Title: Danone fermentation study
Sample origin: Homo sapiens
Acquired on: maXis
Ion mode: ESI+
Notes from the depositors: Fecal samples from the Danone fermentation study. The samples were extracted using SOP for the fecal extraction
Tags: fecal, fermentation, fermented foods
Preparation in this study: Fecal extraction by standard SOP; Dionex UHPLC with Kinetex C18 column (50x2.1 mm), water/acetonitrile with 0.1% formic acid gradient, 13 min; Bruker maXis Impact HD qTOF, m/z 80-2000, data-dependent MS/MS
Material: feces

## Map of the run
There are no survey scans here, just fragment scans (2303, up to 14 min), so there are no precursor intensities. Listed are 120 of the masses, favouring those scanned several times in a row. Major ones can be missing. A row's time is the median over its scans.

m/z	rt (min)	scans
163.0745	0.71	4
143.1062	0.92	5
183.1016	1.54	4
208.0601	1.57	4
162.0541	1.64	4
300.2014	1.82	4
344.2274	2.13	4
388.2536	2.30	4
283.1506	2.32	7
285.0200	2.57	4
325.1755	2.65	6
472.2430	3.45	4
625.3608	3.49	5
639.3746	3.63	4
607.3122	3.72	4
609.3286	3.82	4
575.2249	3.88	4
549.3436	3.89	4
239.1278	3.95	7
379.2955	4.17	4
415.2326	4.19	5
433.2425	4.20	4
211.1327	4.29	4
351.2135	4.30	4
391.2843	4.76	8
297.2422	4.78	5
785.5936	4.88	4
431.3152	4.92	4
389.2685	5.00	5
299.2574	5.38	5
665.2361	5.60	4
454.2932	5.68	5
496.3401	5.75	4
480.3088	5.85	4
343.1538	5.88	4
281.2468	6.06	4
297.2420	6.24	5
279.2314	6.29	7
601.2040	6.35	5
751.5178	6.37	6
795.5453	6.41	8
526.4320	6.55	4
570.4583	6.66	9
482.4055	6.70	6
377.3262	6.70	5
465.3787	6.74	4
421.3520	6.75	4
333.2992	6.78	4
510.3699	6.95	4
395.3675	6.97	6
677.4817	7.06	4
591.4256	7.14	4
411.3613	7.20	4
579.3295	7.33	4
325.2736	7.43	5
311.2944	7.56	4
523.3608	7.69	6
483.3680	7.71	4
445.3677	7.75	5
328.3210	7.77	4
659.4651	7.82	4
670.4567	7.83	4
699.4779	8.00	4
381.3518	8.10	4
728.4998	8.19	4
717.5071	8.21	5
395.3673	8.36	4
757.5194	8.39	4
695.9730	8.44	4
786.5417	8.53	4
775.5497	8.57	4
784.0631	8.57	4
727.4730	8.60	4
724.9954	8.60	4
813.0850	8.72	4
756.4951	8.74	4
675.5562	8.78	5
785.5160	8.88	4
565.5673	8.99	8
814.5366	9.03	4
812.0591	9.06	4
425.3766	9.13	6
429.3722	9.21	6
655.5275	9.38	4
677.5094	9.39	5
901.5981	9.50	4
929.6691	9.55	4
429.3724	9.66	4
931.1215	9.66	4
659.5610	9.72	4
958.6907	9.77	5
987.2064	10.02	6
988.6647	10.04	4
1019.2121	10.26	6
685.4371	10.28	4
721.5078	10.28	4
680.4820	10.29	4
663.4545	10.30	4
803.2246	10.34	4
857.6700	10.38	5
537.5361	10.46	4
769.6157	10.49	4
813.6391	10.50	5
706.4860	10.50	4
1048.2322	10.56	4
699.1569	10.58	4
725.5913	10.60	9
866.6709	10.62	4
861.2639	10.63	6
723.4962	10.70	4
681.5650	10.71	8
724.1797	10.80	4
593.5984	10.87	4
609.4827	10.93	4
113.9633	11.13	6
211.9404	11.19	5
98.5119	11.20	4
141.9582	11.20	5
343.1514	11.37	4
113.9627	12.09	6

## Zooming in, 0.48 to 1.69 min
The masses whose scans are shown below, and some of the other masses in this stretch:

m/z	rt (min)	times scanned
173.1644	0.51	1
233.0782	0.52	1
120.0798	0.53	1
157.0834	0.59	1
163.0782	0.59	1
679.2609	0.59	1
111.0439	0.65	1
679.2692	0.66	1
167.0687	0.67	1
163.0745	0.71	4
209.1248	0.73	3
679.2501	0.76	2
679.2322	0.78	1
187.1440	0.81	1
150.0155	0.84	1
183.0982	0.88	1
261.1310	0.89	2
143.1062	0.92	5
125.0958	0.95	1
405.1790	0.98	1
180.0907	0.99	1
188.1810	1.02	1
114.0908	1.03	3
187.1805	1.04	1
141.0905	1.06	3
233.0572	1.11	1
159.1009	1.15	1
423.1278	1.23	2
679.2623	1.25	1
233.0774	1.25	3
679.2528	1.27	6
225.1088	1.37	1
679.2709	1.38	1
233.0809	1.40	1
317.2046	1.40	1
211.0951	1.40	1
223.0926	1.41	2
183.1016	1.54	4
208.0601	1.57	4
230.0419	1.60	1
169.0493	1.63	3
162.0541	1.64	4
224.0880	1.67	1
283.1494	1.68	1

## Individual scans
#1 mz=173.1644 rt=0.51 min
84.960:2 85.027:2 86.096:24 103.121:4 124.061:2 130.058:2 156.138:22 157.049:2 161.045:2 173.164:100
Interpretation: C9H21N2O+; most likely C9H20N2O as [M+H]+. No structure assigned. This scan alone may not settle the call. (p = 0.91).
Candidates for C9H20N2O [M+H]+, with the chance of each: 10% N-(5-aminopentyl)butanamide, CCCC(=O)NCCCCCN (in silico); 5% N-(5-aminopentyl)-2-methylpropanamide, CC(C)C(=O)NCCCCCN; 85% none of these
Peak assignments: 86.096 = C5H12N+ (C4H9NO lost); 156.138 = C9H18NO+ (NH3 lost); 173.164 = C9H21N2O+ precursor

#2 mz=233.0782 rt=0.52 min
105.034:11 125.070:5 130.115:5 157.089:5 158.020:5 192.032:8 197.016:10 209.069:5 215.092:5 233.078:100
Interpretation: Ion formula probably C11H14NaO4+. This scan alone may not settle the call.

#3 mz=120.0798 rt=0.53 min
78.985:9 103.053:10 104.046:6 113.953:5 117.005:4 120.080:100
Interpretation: Composition C8H10N+; not identified further. This scan alone may not settle the call.

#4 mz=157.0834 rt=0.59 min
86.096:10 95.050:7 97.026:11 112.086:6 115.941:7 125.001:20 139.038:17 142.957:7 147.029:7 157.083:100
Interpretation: Small ions: 112.086 C5H10N3+.

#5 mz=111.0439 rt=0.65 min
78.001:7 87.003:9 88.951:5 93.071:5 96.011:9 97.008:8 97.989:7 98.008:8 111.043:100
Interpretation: Ion formula probably C6H7O2+. This scan alone may not settle the call.

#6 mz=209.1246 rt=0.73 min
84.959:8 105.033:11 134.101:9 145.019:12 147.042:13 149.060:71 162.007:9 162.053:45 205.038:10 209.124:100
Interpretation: Ion formula probably C9H18N2NaO2+. Another ion of the same compound would help confirm this. Much of the strong signal is not assigned to this ion.

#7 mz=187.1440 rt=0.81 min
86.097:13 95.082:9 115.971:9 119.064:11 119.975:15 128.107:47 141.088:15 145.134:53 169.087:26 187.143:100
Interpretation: [M+H]+ of C9H18N2O2; a weak lead is N-(5-acetamidopentyl)acetamide, CC(=O)NCCCCCNC(C)=O or something close to it.

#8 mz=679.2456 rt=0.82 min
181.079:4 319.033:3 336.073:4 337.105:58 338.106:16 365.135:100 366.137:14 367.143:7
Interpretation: No confident match or formula.

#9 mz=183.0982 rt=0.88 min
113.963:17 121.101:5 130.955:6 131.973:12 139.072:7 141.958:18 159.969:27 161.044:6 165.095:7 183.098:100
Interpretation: Likely inorganic or metal-containing ion. This scan alone may not settle the call. (p = 0.78)

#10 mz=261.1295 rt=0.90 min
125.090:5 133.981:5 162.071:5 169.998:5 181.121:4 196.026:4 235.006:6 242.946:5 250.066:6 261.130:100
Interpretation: Ion formula probably C10H22NaO6+. Another ion of the same compound would help confirm this.

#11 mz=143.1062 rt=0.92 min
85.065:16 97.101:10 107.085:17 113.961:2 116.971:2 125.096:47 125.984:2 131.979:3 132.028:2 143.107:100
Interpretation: C8H15O2+; most likely C8H14O2 as [M+H]+. No structure assigned. This scan alone may not settle the call. (p = 0.91).
Candidates for C8H14O2 [M+H]+, with the chance of each: 7% CCCC1CCCC(=O)O1; 3% gamma-Octanolactone, CCCCC1CCC(=O)O1; 3% 4-hydroxy-6-methylhept-3-en-2-one, CC(=O)C=C(O)CC(C)C; 87% none of these
Peak assignments: 85.065 = C5H9O+ (C3H6O lost); 97.101 = C7H13+ (CH2O2 lost); 107.085 = C8H11+ (2 H2O lost); 125.096 = C8H13O+ (H2O lost); 143.107 = C8H15O2+ precursor

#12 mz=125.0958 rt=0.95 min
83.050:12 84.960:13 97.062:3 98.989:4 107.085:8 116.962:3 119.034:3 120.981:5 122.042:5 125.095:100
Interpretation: Comes out with scan 11, and together they fit one molecule, C8H14O2, as [M+H]+ there and [M+H-H2O]+ here. So this ion is probably C8H13O+.

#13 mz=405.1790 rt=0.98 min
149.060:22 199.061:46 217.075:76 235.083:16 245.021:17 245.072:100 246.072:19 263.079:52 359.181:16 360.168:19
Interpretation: Ion formula probably C24H25N2O4+. This scan alone may not settle the call. (p = 0.72).
Peak assignments: 149.060 = C9H9O2+; 199.061 = C12H9NO2+•; 217.075 = C15H9N2+; 235.083 = C12H13NO4+•; 245.072 = C16H9N2O+

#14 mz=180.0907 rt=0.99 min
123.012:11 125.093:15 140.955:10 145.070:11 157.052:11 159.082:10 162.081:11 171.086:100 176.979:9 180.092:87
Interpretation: No confident match or formula.

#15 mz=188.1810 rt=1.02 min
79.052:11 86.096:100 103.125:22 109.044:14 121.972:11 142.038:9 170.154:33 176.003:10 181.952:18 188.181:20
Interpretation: No annotation.

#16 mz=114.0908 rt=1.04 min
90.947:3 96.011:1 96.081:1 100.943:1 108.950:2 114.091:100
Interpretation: C6H12NO+; most likely C6H11NO as [M+H]+. No structure assigned.

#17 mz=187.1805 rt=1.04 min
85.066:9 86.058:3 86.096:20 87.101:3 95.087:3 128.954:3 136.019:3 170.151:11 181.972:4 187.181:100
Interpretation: C10H23N2O+; most likely C10H22N2O as [M+H]+. No structure assigned.

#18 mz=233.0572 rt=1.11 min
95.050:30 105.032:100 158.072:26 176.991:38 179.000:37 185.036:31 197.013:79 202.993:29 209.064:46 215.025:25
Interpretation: Ion formula probably C14H10NaO2+.

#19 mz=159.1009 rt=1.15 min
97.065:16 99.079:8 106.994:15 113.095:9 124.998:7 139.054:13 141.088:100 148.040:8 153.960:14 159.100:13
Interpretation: Composition C8H15O3+; not identified further. This scan alone may not settle the call.

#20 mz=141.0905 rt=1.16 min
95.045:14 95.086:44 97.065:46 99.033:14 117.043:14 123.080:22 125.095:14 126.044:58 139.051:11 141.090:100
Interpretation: Composition C8H13O2+; not identified further.

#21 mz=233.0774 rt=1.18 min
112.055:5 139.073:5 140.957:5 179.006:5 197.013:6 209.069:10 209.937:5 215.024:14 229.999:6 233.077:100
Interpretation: Ion formula probably C11H14NaO4+. This scan alone may not settle the call.

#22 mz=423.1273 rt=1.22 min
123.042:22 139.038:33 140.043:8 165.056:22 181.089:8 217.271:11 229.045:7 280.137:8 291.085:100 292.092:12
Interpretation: [M+H]+ of C20H22O10; a weak lead is Oc1ccc(C2Oc3cc(OC4OCC(O)C(O)C4O)cc(O)c3CC2O)cc1O or something close to it. (p = 0.58). Class: Flavonoids.
Candidates for C20H22O10 [M+H]+, with the chance of each: 22% Oc1ccc(C2Oc3cc(OC4OCC(O)C(O)C4O)cc(O)c3CC2O)cc1O; 9% OCC1OC(OC2Cc3c(O)cc(O)cc3OC2c2ccc(O)c(O)c2)C(O)C1O; 7% OCC1OC(Oc2cc(O)c3c(c2)OC(c2ccc(O)c(O)c2)C(O)C3)C(O)C1O; 3% Oc1cc(O)c2c(c1)OC(c1ccc(O)c(O)c1)C(OC1OCC(O)C(O)C1O)C2; 59% none of these
Peak assignments: 123.042 = C7H7O2+; 139.038 = C7H7O3+; 291.085 = C15H15O6+; 292.092 = C15H16O6+•

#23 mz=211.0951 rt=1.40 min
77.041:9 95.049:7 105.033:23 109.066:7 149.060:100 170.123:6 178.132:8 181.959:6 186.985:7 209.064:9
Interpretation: Likely 2-(2-Hydroxyethoxy)ethyl benzoate, O=C(OCCOCCO)c1ccccc1 (C11H14O4, [M+H]+). (p = 0.71). Class: Benzene and substituted derivatives. This scan alone may not settle the call.
Candidates for C11H14O4 [M+H]+, with the chance of each: 71% 2-(2-Hydroxyethoxy)ethyl benzoate, O=C(OCCOCCO)c1ccccc1; 29% none of these
Peak assignments: 95.049 = C6H7O+; 105.033 = C7H5O+ benzoyl; 149.060 = C9H9O2+ (C2H6O2 lost)

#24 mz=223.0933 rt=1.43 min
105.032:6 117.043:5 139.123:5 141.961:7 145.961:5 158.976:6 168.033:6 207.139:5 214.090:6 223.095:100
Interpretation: Ion formula probably C10H16NaO4+. This scan alone may not settle the call.

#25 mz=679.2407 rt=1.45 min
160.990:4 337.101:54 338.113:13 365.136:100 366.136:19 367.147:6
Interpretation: Ion formula probably C35H35N8O5S+. This scan alone may not settle the call. (p = 0.70).
Candidates for C35H34N8O5S [M+H]+, with the chance of each: 19% [C-]#[N+]C(=Cc1cc2c(s1)-c1ccc(N(C)CCOC(=O)NCc3ccc(COc4nc(N)nc5nc[nH]c45)cc3)cc1C2(C)C)C(=O)OC; 7% COC(=O)C(C#N)=Cc1cc2c(s1)-c1ccc(N(C)CCOC(=O)NCc3ccc(COc4nc(N)nc5nc[nH]c45)cc3)cc1C2(C)C; 74% none of these

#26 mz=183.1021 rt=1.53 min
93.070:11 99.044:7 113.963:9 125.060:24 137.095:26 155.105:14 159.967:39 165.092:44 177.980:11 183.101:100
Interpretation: C10H15O3+; most likely C10H14O3 as [M+H]+. No structure assigned.

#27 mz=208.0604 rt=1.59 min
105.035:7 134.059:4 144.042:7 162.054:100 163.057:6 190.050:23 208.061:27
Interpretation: C10H10NO4+; most likely C10H9NO4 as [M+H]+. No structure assigned. This scan alone may not settle the call. (p = 0.88).
Peak assignments: 162.054 = C9H8NO2+ (CH2O2 lost); 190.050 = C10H8NO3+ (H2O lost); 208.061 = C10H10NO4+ precursor

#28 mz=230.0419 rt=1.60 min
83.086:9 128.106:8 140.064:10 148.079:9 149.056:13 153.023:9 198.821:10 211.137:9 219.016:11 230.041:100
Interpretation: Elutes with scan 27, and the two masses fit one molecule, C10H9NO4, as [M+H]+ there and [M+Na]+ here. The ion is then C10H9NNaO4+.

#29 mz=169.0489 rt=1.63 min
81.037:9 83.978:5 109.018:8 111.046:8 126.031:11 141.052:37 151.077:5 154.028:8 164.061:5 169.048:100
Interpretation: C8H9O4+; most likely C8H8O4 as [M+H]+. No structure assigned.

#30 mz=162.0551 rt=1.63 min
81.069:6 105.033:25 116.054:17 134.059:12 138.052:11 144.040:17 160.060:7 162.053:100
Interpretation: Mass differences fit CO to 134.059.

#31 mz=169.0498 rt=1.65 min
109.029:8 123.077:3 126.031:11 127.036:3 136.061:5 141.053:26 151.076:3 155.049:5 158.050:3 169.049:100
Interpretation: C8H9O4+; most likely C8H8O4 as [M+H]+. No structure assigned.

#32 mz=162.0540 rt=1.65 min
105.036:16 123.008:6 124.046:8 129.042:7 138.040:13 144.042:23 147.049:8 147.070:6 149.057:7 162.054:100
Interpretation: Ion formula probably C9H8NO2+.

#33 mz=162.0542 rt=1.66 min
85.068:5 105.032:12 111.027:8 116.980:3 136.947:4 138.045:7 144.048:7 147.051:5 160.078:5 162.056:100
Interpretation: Ion formula probably C9H8NO2+. This scan alone may not settle the call.

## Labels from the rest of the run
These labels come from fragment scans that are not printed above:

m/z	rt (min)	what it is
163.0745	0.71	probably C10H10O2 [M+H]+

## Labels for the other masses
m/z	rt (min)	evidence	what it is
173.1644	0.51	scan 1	probably C9H20N2O [M+H]+
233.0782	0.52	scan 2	tentatively C11H14NaO4+
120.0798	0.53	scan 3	probably C8H10N+
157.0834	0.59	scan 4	unlabelled
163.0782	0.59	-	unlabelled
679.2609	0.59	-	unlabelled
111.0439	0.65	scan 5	tentatively C6H7O2+
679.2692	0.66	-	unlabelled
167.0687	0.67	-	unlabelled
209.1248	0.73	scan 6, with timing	probably [M+Na]+ of the molecule that gives 187.1440 (tentatively N-(5-acetamidopentyl)acetamide or an isomer)
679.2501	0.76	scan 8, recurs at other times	unlabelled (perhaps background, or a peak's tail)
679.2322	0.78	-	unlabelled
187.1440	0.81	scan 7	tentatively N-(5-acetamidopentyl)acetamide or an isomer, C9H18N2O2 [M+H]+
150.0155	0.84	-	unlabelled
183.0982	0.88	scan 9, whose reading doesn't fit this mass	unlabelled
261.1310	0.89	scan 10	tentatively C10H22NaO6+
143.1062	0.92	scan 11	probably C8H14O2 [M+H]+
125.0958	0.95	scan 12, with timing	probably [M+H-H2O]+ of the molecule that gives 143.1062 (C8H14O2)
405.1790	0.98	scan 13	tentatively C24H25N2O4+
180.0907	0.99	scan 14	unlabelled
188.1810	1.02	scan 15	unlabelled
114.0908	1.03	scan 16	probably C6H11NO [M+H]+
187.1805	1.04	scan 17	probably C10H22N2O [M+H]+
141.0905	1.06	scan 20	probably C8H13O2+
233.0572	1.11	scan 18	tentatively C14H10NaO2+
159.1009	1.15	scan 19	probably C8H15O3+
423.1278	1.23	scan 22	tentatively Oc1ccc(C2Oc3cc(OC4OCC(O)C(O)C4O)cc(O)c3CC2O)cc1O or an isomer, C20H22O10 [M+H]+
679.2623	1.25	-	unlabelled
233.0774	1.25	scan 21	tentatively C11H14NaO4+
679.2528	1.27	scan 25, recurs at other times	tentatively C35H35N8O5S+ (perhaps background, or a peak's tail)
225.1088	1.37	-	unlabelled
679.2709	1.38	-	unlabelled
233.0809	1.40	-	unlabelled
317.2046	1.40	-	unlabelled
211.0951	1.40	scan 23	likely 2-(2-Hydroxyethoxy)ethyl benzoate, C11H14O4 [M+H]+, usually a lab contaminant
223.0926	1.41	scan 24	tentatively C10H16NaO4+
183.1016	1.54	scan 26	probably C10H14O3 [M+H]+
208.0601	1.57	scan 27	probably C10H9NO4 [M+H]+
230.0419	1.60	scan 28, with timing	probably [M+Na]+ of the molecule that gives 208.0601 (C10H9NO4)
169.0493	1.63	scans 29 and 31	probably C8H8O4 [M+H]+
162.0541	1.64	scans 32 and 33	tentatively C9H8NO2+
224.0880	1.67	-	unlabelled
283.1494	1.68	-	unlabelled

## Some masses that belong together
- At 0.81 min, 2 masses probably come from one molecule, tentatively N-(5-acetamidopentyl)acetamide or an isomer (C9H18N2O2): 187.1440 [M+H]+ and 209.1248 [M+Na]+.
- At 0.92 min, 2 masses probably come from one molecule, C8H14O2: 143.1062 [M+H]+ and 125.0958 [M+H-H2O]+.
- At 1.57 min, 2 masses probably come from one molecule, C10H9NO4: 208.0601 [M+H]+ and 230.0419 [M+Na]+.